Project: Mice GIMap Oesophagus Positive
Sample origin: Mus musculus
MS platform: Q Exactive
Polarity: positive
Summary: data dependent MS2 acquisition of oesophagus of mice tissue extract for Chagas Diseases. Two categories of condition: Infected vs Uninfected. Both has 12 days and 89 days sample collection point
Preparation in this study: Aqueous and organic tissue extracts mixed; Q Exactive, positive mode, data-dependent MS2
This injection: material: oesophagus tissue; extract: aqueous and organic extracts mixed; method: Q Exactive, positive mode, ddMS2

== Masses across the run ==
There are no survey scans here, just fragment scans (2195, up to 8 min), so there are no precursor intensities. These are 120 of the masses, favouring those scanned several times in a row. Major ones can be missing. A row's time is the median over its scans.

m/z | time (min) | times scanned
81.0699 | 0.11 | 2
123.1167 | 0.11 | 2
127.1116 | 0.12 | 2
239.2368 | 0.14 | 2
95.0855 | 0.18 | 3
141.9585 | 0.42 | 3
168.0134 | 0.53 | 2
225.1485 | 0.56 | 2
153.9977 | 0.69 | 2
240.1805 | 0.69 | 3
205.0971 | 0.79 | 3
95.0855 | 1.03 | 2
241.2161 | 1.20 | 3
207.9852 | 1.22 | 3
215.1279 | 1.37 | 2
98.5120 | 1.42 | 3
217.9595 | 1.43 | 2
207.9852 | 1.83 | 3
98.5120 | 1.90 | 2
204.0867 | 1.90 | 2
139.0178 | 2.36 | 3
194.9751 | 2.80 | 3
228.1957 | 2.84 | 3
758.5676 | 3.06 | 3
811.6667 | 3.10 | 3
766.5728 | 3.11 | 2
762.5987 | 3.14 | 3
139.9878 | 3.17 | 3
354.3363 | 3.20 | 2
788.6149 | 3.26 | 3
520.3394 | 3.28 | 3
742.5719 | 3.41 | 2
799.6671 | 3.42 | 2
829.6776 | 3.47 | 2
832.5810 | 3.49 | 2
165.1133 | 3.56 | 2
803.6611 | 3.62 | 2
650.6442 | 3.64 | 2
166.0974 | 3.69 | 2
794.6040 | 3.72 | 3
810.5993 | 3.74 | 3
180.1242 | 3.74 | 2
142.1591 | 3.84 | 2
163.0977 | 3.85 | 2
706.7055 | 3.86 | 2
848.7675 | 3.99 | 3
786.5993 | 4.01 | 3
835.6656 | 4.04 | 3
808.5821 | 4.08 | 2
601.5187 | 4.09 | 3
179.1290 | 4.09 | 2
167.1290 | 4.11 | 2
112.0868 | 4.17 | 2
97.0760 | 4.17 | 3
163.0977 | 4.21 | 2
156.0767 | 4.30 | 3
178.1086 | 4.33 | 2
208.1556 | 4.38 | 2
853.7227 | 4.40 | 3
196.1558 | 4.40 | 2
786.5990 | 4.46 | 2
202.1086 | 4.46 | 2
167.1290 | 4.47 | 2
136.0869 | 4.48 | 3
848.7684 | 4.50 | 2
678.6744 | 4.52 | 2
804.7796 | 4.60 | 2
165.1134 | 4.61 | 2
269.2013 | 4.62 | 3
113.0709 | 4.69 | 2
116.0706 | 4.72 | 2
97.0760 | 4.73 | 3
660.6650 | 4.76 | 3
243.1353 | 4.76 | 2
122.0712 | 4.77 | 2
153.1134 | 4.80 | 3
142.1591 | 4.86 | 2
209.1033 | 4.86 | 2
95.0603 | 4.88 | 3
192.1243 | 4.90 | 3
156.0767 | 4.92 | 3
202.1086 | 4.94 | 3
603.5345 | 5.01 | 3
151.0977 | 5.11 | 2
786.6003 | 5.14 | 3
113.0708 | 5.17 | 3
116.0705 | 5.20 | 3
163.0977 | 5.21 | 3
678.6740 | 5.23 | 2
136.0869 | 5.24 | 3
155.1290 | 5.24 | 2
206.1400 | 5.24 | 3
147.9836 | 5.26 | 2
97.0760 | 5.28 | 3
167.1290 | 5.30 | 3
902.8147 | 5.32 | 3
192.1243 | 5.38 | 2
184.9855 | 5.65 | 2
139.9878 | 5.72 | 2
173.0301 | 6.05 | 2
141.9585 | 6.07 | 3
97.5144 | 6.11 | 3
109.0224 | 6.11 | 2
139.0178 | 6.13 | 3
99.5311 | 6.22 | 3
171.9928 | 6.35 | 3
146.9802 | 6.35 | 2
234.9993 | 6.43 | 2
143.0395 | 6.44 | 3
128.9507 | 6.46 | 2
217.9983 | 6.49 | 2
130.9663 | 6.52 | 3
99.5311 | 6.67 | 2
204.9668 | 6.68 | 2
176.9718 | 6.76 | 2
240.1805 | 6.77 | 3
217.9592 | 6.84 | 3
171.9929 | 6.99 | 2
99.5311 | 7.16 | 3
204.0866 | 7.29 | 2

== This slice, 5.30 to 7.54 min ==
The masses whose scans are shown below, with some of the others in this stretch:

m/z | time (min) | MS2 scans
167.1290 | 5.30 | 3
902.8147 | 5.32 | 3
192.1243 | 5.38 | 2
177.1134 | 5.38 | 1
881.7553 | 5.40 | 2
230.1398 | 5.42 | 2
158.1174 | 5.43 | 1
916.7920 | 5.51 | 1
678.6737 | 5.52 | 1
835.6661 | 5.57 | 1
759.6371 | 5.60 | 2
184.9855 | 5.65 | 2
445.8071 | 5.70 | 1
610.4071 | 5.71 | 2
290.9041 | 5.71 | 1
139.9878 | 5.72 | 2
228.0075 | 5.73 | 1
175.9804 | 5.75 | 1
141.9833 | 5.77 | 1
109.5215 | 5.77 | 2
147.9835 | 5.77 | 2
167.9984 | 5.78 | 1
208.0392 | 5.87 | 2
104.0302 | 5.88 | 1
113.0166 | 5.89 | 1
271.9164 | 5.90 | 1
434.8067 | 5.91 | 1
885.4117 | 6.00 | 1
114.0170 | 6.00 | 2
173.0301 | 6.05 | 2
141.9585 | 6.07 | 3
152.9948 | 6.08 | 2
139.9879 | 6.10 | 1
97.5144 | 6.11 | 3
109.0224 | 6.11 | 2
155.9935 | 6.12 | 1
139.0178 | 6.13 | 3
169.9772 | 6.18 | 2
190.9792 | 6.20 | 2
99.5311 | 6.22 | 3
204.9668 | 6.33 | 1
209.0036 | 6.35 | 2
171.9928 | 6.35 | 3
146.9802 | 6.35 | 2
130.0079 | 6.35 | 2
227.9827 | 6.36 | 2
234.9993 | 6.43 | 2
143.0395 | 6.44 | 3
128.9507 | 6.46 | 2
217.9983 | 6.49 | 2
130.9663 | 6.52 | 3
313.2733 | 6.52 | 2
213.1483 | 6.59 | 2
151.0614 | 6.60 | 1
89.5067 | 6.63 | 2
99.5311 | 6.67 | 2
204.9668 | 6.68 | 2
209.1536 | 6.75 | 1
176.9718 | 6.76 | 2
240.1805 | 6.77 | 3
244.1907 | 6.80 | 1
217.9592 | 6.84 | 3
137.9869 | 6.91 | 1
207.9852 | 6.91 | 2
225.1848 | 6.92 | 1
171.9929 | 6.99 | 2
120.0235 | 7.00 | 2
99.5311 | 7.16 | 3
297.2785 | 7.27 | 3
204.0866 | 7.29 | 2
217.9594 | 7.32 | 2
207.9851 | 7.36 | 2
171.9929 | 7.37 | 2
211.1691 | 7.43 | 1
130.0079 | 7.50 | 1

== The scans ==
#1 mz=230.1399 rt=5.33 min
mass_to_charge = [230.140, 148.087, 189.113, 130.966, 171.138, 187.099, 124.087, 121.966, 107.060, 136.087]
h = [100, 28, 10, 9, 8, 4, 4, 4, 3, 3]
Best ion formula, uncertain: C12H16N5+.
Peak formulas, by exact mass: 230.140: C12H16N5+ precursor; 189.113: C10H13N4+ (loss of C2H3N); 187.099: C10H11N4+ (loss of C2H5N); 148.087: C8H10N3+ (loss of C4H6N2); 136.087: C7H10N3+ (loss of C5H6N2); 124.087: C6H10N3+; 107.060: C6H7N2+

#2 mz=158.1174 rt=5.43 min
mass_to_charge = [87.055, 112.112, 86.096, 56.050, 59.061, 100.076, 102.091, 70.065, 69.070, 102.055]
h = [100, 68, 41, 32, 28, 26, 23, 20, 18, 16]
Likely formula C8H15NO2 ([M+H]+, ion C8H16NO2+).
Ranked candidates for C8H15NO2 [M+H]+: 2-(ethenylamino)-4-methylpentanoic acid, C=CNC(CC(C)C)C(=O)O, p=0.12; 2-methyl-4-(2-methylpropyl)-1,3-oxazolidin-5-one, CC(C)CC1NC(C)OC1=O, p=0.04; not listed, p=0.84
Peak formulas, by exact mass: 112.112: C7H14N+ (loss of CH2O2); 102.091: C5H12NO+ (loss of C3H4O); 102.055: C4H8NO2+ (loss of C4H8); 100.076: C5H10NO+ (loss of C3H6O); 86.096: C5H12N+ (loss of C3H4O2); 70.065: C4H8N+ (loss of C4H8O2); 69.070: C5H9+ (loss of C3H7NO2); 56.050: C3H6N+

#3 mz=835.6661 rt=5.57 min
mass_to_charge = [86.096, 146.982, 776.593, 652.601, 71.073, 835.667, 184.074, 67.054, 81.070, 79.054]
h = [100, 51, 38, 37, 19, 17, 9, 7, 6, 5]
Likely formula C47H93N2O6P ([M+Na]+, ion C47H93N2NaO6P+). Likely class: Sphingolipids.
Peak formulas, by exact mass: 835.667: C47H93N2NaO6P+ precursor; 776.593: C44H84NNaO6P+ (loss of C3H9N); 146.982: C2H5NaO4P+; 86.096: C5H12N+; 81.070: C6H9+; 79.054: C6H7+; 67.054: C5H7+

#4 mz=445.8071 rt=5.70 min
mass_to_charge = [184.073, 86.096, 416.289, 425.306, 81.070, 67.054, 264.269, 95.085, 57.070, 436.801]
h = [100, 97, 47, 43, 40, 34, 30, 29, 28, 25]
Fragments with one fitting formula: 95.085 C7H11+, 86.096 C5H12N+, 81.070 C6H9+, 67.054 C5H7+, 57.070 C4H9+. No formula scored well. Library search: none.

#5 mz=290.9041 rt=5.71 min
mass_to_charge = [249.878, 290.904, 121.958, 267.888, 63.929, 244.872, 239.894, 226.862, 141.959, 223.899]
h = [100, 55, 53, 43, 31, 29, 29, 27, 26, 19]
Reads as inorganic or metal-containing ion.

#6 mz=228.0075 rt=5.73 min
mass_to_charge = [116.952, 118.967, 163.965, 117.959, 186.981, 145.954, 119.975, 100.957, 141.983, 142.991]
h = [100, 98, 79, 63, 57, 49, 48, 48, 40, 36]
Reads as inorganic or metal-containing ion.

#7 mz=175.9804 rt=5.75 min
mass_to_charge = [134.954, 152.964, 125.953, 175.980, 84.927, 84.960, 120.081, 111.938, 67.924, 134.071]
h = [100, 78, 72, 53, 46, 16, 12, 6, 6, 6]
Reads as inorganic or metal-containing ion.

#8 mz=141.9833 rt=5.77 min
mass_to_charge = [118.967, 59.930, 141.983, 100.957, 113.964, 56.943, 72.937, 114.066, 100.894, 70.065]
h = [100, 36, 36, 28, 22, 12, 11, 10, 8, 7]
Reads as inorganic or metal-containing ion. This scan alone may not settle the call.

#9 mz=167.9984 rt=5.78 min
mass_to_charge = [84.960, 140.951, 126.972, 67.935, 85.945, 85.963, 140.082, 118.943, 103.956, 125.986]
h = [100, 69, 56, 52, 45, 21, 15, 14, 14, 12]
Reads as inorganic or metal-containing ion.

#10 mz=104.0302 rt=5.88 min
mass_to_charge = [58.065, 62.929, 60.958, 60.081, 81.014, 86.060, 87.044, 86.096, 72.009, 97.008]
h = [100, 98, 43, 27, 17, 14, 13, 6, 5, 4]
No formula scored well. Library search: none.

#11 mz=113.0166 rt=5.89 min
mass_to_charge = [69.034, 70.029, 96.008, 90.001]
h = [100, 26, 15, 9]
No formula scored well. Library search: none.

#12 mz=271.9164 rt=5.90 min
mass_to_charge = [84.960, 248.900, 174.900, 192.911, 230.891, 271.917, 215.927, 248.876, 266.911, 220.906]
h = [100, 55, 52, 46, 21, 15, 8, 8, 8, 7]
Reads as inorganic or metal-containing ion.

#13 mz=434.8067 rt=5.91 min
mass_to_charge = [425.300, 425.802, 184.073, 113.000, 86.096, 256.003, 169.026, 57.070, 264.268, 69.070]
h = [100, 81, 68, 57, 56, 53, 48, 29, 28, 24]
Fragments with one fitting formula: 86.096 C5H12N+, 69.070 C5H9+, 57.070 C4H9+. No formula scored well. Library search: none.

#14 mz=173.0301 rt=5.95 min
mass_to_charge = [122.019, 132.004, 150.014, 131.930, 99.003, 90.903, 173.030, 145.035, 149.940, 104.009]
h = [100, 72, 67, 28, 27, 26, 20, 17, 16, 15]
Reads as inorganic or metal-containing ion. This scan alone may not settle the call.

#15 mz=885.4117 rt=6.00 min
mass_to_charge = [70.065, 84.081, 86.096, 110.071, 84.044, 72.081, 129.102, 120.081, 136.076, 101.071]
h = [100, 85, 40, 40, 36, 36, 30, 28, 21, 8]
Fragments with one fitting formula: 136.076 C8H10NO+, 129.102 C6H13N2O+, 120.081 C8H10N+, 110.071 C5H8N3+, 101.071 C4H9N2O+, 86.096 C5H12N+, 84.081 C5H10N+, 84.044 C4H6NO+, 72.081 C4H10N+, 70.065 C4H8N+. Often a marker: 136.076 (tyrosine immonium), 120.081 (phenylalanine immonium), 110.071 (histidine immonium); isomers are possible. No formula scored well. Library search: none.

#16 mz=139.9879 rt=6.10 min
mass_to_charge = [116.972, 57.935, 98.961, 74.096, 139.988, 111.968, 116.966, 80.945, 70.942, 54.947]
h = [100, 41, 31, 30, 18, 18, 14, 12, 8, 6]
Reads as inorganic or metal-containing ion. This scan alone may not settle the call.

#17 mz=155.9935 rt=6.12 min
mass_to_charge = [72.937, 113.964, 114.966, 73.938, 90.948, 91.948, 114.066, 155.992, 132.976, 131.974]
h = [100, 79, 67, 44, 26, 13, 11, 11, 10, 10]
Reads as inorganic or metal-containing ion.

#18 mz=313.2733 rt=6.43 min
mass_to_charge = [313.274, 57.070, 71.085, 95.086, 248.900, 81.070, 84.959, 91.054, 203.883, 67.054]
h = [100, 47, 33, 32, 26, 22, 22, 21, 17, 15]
A weak lead: MG 16:0, C19H38O4, [M+H-H2O]+.
Peak formulas, by exact mass: 313.274: C19H37O3+ precursor; 95.086: C7H11+; 91.054: C7H7+; 81.070: C6H9+; 71.085: C5H11+; 67.054: C5H7+; 57.070: C4H9+

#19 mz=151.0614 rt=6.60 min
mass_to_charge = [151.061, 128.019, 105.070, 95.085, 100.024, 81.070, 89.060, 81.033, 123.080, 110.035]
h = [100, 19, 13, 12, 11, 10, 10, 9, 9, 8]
Composition C6H7N4O+; not identified further.

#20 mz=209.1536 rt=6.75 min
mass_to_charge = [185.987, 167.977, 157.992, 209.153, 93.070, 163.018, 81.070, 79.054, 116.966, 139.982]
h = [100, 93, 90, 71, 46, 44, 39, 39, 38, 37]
Composition C13H21O2+; not identified further.

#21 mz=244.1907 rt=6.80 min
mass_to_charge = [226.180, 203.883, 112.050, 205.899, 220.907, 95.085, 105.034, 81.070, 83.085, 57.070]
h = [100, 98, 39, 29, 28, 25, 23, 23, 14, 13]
Likely formula C13H25NO3 ([M+H]+, ion C13H26NO3+).

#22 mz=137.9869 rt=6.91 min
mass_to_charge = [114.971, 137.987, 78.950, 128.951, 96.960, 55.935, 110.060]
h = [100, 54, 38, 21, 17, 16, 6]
Probably not a sample metabolite as such: iron adduct ion, FeC4H6N2+.

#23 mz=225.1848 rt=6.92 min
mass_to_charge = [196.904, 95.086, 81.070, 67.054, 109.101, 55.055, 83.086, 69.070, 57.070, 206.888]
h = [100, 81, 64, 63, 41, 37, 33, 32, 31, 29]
Composition C14H25O2+; not identified further.
Peak formulas, by exact mass: 109.101: C8H13+; 95.086: C7H11+; 83.086: C6H11+; 81.070: C6H9+; 69.070: C5H9+; 67.054: C5H7+; 57.070: C4H9+; 55.055: C4H7+

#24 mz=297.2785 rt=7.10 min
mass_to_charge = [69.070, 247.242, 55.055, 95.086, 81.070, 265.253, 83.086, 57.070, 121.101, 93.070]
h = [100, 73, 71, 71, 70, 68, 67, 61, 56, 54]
A weak lead: FA 18:1 methyl ester, C19H36O2, [M+H]+.
Peak formulas, by exact mass: 265.253: C18H33O+ (loss of CH4O); 247.242: C18H31+; 121.101: C9H13+; 95.086: C7H11+; 93.070: C7H9+; 83.086: C6H11+; 81.070: C6H9+; 69.070: C5H9+; 57.070: C4H9+; 55.055: C4H7+

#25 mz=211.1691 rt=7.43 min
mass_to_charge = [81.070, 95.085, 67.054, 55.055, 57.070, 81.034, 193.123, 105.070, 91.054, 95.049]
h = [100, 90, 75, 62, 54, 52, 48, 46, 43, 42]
Fragments with one fitting formula: 95.085 C7H11+, 95.049 C6H7O+, 81.070 C6H9+, 81.034 C5H5O+, 67.054 C5H7+, 57.070 C4H9+, 55.055 C4H7+. No formula scored well. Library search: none.

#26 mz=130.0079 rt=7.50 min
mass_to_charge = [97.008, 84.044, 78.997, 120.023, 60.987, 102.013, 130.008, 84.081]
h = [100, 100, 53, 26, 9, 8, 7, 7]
Probably not a sample metabolite as such: aluminium adduct ion, AlC3H5NO3+.

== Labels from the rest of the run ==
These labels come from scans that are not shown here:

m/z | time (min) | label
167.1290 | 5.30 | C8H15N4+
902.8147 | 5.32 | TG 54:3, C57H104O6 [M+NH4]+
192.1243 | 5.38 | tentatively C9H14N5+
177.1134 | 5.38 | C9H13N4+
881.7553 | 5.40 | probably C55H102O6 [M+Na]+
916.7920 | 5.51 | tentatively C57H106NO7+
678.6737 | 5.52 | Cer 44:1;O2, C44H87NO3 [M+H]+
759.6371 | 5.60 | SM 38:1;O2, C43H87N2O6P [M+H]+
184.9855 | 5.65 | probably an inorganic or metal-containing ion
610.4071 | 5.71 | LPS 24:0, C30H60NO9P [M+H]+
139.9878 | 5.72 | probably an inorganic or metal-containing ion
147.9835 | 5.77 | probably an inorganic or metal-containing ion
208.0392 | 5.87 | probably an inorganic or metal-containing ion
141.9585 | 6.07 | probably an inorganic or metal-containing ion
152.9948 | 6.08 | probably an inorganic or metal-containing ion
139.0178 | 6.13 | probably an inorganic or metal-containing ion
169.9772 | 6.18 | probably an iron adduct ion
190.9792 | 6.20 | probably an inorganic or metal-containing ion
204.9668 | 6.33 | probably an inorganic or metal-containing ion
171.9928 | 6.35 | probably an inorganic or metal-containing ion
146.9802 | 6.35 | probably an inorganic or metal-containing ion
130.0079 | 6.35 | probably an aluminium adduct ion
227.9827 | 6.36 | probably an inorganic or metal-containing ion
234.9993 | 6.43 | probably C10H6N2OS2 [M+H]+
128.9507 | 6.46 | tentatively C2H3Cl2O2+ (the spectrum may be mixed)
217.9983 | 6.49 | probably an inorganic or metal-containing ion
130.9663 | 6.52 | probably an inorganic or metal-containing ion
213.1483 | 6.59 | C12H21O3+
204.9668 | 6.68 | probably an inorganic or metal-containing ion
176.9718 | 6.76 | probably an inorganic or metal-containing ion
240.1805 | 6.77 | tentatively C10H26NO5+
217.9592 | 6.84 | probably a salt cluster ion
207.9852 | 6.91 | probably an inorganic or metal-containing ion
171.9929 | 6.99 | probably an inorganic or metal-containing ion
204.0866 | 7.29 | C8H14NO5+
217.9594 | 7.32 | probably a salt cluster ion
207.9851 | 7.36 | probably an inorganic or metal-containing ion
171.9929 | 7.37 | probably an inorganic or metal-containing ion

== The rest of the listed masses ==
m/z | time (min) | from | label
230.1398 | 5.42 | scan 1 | tentatively C12H16N5+
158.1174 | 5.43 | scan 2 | probably C8H15NO2 [M+H]+
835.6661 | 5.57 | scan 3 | probably C47H93N2O6P [M+Na]+
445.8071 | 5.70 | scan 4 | no label
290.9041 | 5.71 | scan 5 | probably an inorganic or metal-containing ion
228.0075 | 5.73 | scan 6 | probably an inorganic or metal-containing ion
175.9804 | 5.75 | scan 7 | probably an inorganic or metal-containing ion
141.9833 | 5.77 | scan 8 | probably an inorganic or metal-containing ion
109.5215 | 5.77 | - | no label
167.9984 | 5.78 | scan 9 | probably an inorganic or metal-containing ion
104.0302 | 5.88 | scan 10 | no label
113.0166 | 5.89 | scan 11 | no label
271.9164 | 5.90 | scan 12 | probably an inorganic or metal-containing ion
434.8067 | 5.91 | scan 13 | no label
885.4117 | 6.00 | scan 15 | no label
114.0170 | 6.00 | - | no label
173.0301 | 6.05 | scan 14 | probably an inorganic or metal-containing ion
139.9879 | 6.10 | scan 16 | probably an inorganic or metal-containing ion
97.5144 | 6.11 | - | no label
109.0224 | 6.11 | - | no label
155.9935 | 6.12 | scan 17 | probably an inorganic or metal-containing ion
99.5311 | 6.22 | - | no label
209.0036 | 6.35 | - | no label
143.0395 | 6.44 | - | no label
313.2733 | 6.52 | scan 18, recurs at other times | tentatively MG 16:0, C19H38O4 [M+H-H2O]+ (perhaps background, or a peak's tail)
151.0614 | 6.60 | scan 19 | probably C6H7N4O+
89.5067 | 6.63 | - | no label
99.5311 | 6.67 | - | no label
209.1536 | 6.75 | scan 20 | probably C13H21O2+
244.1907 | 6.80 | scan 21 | probably C13H25NO3 [M+H]+
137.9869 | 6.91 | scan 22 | probably an iron adduct ion
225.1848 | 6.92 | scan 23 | C14H25O2+
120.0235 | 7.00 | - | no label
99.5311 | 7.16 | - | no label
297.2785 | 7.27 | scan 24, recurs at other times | tentatively FA 18:1 methyl ester, C19H36O2 [M+H]+ (perhaps background, or a peak's tail)
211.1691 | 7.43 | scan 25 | no label
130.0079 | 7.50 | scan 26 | probably an aluminium adduct ion